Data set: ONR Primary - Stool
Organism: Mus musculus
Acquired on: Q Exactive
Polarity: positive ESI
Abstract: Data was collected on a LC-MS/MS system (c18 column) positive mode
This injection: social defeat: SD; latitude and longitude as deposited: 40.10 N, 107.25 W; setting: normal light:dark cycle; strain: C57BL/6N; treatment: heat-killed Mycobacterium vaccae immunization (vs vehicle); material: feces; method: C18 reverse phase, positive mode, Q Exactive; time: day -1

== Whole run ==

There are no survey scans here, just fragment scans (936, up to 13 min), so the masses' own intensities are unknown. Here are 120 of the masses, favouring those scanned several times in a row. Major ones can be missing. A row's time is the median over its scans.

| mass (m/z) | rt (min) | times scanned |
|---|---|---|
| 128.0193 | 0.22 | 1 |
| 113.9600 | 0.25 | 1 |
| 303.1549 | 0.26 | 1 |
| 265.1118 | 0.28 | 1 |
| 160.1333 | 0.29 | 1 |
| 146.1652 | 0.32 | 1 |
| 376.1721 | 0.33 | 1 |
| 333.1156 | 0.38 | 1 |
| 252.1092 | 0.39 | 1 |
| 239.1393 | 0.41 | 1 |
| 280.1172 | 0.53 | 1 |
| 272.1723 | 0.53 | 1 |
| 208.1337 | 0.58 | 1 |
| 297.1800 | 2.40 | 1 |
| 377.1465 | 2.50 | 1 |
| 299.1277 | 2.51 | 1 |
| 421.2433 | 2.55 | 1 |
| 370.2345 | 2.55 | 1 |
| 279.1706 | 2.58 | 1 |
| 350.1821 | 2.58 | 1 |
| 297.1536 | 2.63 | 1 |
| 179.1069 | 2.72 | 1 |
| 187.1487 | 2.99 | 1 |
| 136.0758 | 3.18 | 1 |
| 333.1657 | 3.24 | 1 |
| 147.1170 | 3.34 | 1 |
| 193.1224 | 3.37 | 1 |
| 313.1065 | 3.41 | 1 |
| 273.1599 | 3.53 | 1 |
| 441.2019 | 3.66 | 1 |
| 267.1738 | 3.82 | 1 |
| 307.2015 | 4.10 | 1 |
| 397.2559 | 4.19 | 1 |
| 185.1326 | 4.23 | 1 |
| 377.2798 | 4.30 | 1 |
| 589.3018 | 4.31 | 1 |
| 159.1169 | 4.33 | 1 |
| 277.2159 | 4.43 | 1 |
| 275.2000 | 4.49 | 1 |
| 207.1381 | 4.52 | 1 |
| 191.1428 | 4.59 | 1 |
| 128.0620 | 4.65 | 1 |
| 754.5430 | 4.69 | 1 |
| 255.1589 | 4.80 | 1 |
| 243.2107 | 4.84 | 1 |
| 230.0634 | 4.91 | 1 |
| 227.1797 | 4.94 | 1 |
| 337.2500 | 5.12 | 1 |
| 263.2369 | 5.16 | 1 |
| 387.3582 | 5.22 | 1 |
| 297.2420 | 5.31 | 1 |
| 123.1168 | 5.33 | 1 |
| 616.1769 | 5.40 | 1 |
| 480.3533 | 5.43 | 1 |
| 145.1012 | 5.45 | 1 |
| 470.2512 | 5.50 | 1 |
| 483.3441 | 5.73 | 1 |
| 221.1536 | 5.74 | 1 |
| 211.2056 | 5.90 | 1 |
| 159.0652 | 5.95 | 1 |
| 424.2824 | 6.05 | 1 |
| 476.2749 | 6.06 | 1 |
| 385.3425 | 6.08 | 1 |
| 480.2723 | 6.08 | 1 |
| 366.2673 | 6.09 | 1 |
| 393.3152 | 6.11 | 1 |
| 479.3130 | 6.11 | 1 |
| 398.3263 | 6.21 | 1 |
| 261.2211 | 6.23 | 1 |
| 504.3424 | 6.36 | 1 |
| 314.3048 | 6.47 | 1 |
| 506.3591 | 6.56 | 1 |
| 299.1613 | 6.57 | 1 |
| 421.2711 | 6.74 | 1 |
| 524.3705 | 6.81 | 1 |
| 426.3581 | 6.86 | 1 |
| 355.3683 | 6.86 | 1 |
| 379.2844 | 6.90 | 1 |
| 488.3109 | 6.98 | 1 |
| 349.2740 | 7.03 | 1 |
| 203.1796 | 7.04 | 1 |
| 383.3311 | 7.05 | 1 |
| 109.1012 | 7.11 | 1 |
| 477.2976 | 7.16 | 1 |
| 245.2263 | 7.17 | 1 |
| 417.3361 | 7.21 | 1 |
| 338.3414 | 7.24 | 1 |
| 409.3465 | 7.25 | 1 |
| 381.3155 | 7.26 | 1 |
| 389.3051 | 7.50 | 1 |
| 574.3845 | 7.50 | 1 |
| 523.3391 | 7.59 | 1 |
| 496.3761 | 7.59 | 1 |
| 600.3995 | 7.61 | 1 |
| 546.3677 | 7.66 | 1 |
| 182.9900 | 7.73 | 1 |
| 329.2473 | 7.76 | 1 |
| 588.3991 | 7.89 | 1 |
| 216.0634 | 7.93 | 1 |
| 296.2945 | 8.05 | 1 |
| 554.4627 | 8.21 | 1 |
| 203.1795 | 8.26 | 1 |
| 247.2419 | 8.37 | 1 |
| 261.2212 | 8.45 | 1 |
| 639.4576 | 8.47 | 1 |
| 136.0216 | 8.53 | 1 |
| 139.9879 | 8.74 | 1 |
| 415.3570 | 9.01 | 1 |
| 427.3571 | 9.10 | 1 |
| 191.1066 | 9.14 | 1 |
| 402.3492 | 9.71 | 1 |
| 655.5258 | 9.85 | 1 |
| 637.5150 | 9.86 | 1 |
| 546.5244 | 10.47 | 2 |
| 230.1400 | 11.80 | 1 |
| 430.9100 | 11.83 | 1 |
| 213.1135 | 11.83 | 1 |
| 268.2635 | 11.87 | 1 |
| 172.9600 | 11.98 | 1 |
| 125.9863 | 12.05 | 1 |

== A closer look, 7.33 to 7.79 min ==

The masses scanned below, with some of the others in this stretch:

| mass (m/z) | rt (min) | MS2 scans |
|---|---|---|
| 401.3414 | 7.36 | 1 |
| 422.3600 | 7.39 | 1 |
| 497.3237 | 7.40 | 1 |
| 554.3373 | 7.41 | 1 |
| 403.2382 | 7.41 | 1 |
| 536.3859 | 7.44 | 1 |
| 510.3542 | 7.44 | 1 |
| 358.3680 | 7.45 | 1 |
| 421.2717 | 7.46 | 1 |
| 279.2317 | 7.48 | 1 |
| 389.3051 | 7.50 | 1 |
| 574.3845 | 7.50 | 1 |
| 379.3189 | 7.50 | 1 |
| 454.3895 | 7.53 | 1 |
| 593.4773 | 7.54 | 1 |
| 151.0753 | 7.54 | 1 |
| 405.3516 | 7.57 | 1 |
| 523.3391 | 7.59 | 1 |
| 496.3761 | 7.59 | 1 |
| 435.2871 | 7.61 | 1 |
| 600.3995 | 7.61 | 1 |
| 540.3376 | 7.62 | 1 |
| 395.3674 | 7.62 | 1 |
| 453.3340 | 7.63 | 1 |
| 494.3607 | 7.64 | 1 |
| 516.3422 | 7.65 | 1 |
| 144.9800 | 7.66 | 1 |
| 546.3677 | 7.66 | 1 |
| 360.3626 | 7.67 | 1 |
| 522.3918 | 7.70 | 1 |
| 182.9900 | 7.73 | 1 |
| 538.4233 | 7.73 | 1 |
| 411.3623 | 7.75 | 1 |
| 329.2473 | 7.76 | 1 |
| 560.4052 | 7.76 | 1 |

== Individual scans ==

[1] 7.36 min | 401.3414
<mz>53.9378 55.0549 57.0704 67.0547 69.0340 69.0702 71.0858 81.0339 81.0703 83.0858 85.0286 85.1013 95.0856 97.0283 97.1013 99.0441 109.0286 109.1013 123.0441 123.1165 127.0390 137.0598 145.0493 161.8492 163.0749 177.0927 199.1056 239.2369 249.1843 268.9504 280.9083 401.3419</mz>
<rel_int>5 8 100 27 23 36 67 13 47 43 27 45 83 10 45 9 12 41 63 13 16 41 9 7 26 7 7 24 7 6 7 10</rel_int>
Composition C27H45O2+; not identified further. Another ion of the same compound would help confirm this. Confidence 0.97.
Peak assignments: 55.0549 C4H7+; 57.0704 C4H9+; 67.0547 C5H7+; 69.0340 C4H5O+; 69.0702 C5H9+; 71.0858 C5H11+; 81.0339 C5H5O+; 81.0703 C6H9+; 83.0858 C6H11+; 85.0286 C4H5O2+; 85.1013 C6H13+; 95.0856 C7H11+; 97.0283 C5H5O2+; 97.1013 C7H13+; 99.0441 C5H7O2+; 109.0286 C6H5O2+; 109.1013 C8H13+; 123.0441 C7H7O2+; 123.1165 C9H15+; 137.0598 C8H9O2+; 163.0749 C10H11O2+; 239.2369 C16H31O+ (C11H14O lost); 249.1843 C16H25O2+ (C11H20 lost); 401.3419 C27H45O2+ (precursor)

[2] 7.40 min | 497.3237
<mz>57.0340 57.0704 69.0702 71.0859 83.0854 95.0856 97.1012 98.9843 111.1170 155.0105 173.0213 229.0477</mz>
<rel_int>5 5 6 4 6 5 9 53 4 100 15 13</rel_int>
Lipid LPG O-18:1 (C24H49O8P, [M+H]+); chains and positions are not fixed. Confidence 0.95.
Peak assignments: 57.0340 C3H5O+; 57.0704 C4H9+; 69.0702 C5H9+; 71.0859 C5H11+; 83.0854 C6H11+; 95.0856 C7H11+; 97.1012 C7H13+; 98.9843 H4O4P+; 111.1170 C8H15+; 155.0105 C3H8O5P+; 173.0213 C3H10O6P+; 229.0477 C6H14O7P+

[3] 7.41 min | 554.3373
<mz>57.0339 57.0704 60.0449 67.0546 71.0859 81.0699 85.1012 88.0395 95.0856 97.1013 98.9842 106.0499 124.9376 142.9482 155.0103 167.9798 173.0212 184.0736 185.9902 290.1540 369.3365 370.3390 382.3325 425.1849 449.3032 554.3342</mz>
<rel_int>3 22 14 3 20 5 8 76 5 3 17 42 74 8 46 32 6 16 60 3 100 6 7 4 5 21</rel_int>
Fragments with one fitting formula: 106.0499 C3H8NO3+, 95.0856 C7H11+, 88.0395 C3H6NO2+, 85.1012 C6H13+, 71.0859 C5H11+, 60.0449 C2H6NO+, 57.0704 C4H9+.

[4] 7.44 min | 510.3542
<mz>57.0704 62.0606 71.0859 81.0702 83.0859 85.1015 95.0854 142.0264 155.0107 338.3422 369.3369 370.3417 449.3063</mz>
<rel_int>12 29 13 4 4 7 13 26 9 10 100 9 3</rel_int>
lysophosphatidylethanolamine; LPE 20:0; C25H52NO7P; [M+H]+.
Peak assignments: 57.0704 C4H9+; 62.0606 C2H8NO+; 71.0859 C5H11+; 81.0702 C6H9+; 83.0859 C6H11+; 85.1015 C6H13+; 95.0854 C7H11+; 142.0264 C2H9NO4P+; 155.0107 C3H8O5P+; 338.3422 C22H44NO+ (C3H9O6P lost); 369.3369 C23H45O3+ (C2H8NO4P lost)

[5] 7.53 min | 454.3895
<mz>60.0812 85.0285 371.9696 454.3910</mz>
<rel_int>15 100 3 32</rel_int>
Ion formula probably C27H52NO4+. Confidence 0.72.
Peak assignments: 60.0812 C3H10N+; 85.0285 C4H5O2+; 454.3910 C27H52NO4+ (precursor)

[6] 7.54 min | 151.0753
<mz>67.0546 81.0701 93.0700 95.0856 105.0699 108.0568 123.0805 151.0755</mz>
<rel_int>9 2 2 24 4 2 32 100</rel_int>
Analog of 4-Methylcatechol (Cc1ccc(O)c(O)c1); mass difference +26.0157, +C2H2. 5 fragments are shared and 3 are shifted. That gives C9H10O2 ([M+H]+). Likely change: C2H2 more (two carbons and a double bond). The link is tentative.
Peak assignments: 67.0546 C5H7+ (C4H4O2 lost); 81.0701 C6H9+ (C3H2O2 lost); 93.0700 C7H9+ (C2H2O2 lost); 95.0856 C7H11+ (C2O2 lost); 105.0699 C8H9+ (CH2O2 lost); 123.0805 C8H11O+ (CO lost); 151.0755 C9H11O2+ (precursor)

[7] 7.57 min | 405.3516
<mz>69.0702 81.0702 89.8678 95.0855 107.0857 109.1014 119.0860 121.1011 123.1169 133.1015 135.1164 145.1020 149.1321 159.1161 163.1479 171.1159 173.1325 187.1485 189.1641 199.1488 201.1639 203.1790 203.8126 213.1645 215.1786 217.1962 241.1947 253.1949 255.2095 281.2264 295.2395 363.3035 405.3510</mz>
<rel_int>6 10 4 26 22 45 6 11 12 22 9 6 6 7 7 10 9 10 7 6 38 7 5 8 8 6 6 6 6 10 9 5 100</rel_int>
Composition C30H45+; not identified further. Confidence 0.98.
Peak assignments: 69.0702 C5H9+; 81.0702 C6H9+; 95.0855 C7H11+; 107.0857 C8H11+; 109.1014 C8H13+; 119.0860 C9H11+; 121.1011 C9H13+; 123.1169 C9H15+; 133.1015 C10H13+; 135.1164 C10H15+; 145.1020 C11H13+; 149.1321 C11H17+; 159.1161 C12H15+; 163.1479 C12H19+; 173.1325 C13H17+; 187.1485 C14H19+; 189.1641 C14H21+; 199.1488 C15H19+; 201.1639 C15H21+; 203.1790 C15H23+; 213.1645 C16H21+ (C14H24 lost); 217.1962 C16H25+ (C14H20 lost); 241.1947 C18H25+ (C12H20 lost); 253.1949 C19H25+ (C11H20 lost); 281.2264 C21H29+ (C9H16 lost); 405.3510 C30H45+ (precursor)

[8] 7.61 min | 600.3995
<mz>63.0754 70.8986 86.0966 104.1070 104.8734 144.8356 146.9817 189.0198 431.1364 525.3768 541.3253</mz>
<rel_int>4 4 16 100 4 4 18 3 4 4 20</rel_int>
Lipid LPC 22:1 (C30H60NO7P, [M+Na]+); chains and positions are not fixed. Confidence 0.90.
Peak assignments: 86.0966 C5H12N+; 104.1070 C5H14NO+; 146.9817 C2H5NaO4P+; 541.3253 C27H51NaO7P+ (C3H9N lost)

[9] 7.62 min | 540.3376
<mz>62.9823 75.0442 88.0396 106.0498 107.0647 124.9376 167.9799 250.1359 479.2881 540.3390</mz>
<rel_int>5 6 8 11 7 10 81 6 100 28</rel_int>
Fragments with one fitting formula: 106.0498 C3H8NO3+, 88.0396 C3H6NO2+, 75.0442 C3H7O2+.

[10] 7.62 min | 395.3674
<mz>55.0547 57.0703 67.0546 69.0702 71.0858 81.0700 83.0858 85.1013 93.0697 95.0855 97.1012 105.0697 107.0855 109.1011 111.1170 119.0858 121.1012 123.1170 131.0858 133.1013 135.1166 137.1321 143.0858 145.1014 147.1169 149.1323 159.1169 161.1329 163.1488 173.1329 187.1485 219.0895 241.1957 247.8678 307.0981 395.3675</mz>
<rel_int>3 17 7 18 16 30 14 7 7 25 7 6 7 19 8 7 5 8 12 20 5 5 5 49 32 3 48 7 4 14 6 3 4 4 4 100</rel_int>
Ion C29H47+, likely [M+H-2H2O]+ of C29H50O2; structure open. Confidence 0.85. Class: Steroids and steroid derivatives.
Peak assignments: 55.0547 C4H7+; 57.0703 C4H9+; 67.0546 C5H7+; 69.0702 C5H9+; 71.0858 C5H11+; 81.0700 C6H9+; 83.0858 C6H11+; 85.1013 C6H13+; 93.0697 C7H9+; 95.0855 C7H11+; 97.1012 C7H13+; 105.0697 C8H9+; 107.0855 C8H11+; 109.1011 C8H13+; 111.1170 C8H15+; 119.0858 C9H11+; 121.1012 C9H13+; 123.1170 C9H15+; 131.0858 C10H11+; 133.1013 C10H13+; 135.1166 C10H15+; 137.1321 C10H17+; 143.0858 C11H11+; 145.1014 C11H13+; 147.1169 C11H15+; 149.1323 C11H17+; 159.1169 C12H15+; 161.1329 C12H17+; 163.1488 C12H19+; 173.1329 C13H17+; 187.1485 C14H19+; 241.1957 C18H25+ (C11H22 lost); 395.3675 C29H47+ (precursor)

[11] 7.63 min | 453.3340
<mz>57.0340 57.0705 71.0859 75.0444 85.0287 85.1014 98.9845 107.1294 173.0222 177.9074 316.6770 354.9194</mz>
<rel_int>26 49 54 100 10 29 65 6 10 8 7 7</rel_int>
A weak lead: LPA O-20:0, C23H49O6P, [M+H]+. Confidence 0.59.
Peak assignments: 57.0340 C3H5O+; 57.0705 C4H9+; 71.0859 C5H11+; 75.0444 C3H7O2+; 85.0287 C4H5O2+; 85.1014 C6H13+; 98.9845 H4O4P+

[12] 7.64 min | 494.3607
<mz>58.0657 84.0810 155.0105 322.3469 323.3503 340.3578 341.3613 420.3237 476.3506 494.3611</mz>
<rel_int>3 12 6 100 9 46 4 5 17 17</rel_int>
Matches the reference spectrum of LPE O-20:1: C25H52NO6P, ion [M+H]+. Double-bond position and branching are not determined. Belongs to ether lysophosphatidylethanolamine.
Peak assignments: 155.0105 C3H8O5P+; 322.3469 C22H44N+ (C3H9O6P lost); 340.3578 C22H46NO+ (C3H7O5P lost); 420.3237 C22H47NO4P+ (C3H6O2 lost); 476.3506 C25H51NO5P+ (H2O lost); 494.3611 C25H53NO6P+ (precursor)

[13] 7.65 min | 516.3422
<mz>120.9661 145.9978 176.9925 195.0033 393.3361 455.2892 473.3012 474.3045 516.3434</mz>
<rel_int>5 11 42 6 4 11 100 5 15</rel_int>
Appears at about the same time as scan 12, and together they fit one molecule, C25H52NO6P, as [M+H]+ there and [M+Na]+ here. Probably LPE O-20:1, C25H52NO6P, as [M+Na]+. Confidence 0.73.
Peak assignments: 145.9978 C2H6NNaO3P+; 176.9925 C3H7NaO5P+; 195.0033 C3H9NaO6P+; 455.2892 C23H45NaO5P+ (C2H7NO lost); 473.3012 C23H47NaO6P+ (C2H5N lost); 516.3434 C25H52NNaO6P+ (precursor)

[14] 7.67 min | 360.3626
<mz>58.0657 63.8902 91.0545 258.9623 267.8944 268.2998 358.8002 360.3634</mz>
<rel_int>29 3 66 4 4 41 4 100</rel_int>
Composition C25H46N+; not identified further. Confidence 1.00. Class: Benzene and substituted derivatives.
Peak assignments: 58.0657 C3H8N+; 91.0545 C7H7+; 268.2998 C18H38N+ (C7H8 lost); 360.3634 C25H46N+ (precursor)

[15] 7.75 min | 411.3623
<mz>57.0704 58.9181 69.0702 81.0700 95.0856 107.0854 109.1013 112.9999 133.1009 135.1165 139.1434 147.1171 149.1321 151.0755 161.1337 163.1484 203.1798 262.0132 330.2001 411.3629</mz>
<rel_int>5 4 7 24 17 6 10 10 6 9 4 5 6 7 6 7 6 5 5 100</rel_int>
Ion formula probably C29H47O+. Confidence 0.82.
Peak assignments: 57.0704 C4H9+; 69.0702 C5H9+; 81.0700 C6H9+; 95.0856 C7H11+; 107.0854 C8H11+; 109.1013 C8H13+; 133.1009 C10H13+; 135.1165 C10H15+; 147.1171 C11H15+; 149.1321 C11H17+; 163.1484 C12H19+; 203.1798 C15H23+; 411.3629 C29H47O+ (precursor)

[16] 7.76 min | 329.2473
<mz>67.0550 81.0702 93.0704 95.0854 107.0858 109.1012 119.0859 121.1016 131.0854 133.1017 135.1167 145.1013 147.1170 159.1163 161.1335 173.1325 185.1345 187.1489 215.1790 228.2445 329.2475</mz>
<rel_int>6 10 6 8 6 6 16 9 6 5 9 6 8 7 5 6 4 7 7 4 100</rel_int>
Composition C22H33O2+; not identified further. Confidence 1.00. Class: Fatty Acyls.
Peak assignments: 67.0550 C5H7+; 81.0702 C6H9+; 93.0704 C7H9+; 95.0854 C7H11+; 107.0858 C8H11+; 109.1012 C8H13+; 119.0859 C9H11+; 121.1016 C9H13+; 131.0854 C10H11+ (C12H22O2 lost); 133.1017 C10H13+ (C12H20O2 lost); 135.1167 C10H15+ (C12H18O2 lost); 145.1013 C11H13+ (C11H20O2 lost); 147.1170 C11H15+ (C11H18O2 lost); 159.1163 C12H15+ (C10H18O2 lost); 161.1335 C12H17+ (C10H16O2 lost); 173.1325 C13H17+ (C9H16O2 lost); 187.1489 C14H19+ (C8H14O2 lost); 215.1790 C16H23+ (C6H10O2 lost); 329.2475 C22H33O2+ (precursor)

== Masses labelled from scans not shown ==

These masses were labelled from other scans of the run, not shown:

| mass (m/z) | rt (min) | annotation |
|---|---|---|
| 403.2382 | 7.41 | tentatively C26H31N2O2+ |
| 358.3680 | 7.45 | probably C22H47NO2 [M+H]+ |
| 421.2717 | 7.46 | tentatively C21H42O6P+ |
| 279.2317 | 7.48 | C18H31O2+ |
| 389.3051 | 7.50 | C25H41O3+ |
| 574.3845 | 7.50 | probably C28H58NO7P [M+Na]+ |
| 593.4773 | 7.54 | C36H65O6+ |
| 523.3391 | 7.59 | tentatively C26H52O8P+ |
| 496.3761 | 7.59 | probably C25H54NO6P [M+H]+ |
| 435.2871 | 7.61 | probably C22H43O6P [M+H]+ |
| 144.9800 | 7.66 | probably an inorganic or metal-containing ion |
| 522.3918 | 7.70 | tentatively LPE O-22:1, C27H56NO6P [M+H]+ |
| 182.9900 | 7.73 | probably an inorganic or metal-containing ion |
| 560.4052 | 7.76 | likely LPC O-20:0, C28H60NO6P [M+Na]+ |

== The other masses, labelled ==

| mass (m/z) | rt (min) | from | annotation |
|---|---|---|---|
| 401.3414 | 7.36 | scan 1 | probably C27H45O2+ |
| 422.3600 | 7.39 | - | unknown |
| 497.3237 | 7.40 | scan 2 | LPG O-18:1, C24H49O8P [M+H]+ |
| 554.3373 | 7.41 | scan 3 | unknown |
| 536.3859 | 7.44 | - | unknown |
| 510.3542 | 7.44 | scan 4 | LPE 20:0, C25H52NO7P [M+H]+ |
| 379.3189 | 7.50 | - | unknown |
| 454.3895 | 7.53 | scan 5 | tentatively C27H52NO4+ |
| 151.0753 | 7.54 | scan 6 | probably C9H10O2 [M+H]+ |
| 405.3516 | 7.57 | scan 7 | C30H45+ |
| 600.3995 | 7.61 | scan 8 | LPC 22:1, C30H60NO7P [M+Na]+ |
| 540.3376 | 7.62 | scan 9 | unknown |
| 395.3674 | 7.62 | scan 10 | probably C29H50O2 [M+H-2H2O]+ |
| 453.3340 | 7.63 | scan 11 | tentatively LPA O-20:0, C23H49O6P [M+H]+ |
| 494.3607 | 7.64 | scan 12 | putatively LPE O-20:1, C25H52NO6P [M+H]+ |
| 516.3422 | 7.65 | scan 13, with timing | probably [M+Na]+ of the molecule that gives 494.3607 (putatively LPE O-20:1) |
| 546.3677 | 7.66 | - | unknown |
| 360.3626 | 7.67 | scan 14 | C25H46N+ |
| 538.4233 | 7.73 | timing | probably [M+H]+ of the molecule that gives 560.4052 (likely LPC O-20:0) |
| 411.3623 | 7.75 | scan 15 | tentatively C29H47O+ |
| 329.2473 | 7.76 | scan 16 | C22H33O2+ |

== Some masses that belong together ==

- At 7.64 min, 2 masses probably come from one molecule, putatively LPE O-20:1 (C25H52NO6P): 494.3607 [M+H]+ and 516.3422 [M+Na]+.
- At 7.76 min, 2 masses probably come from one molecule, likely LPC O-20:0 (C28H60NO6P): 560.4052 [M+Na]+ and 538.4233 [M+H]+.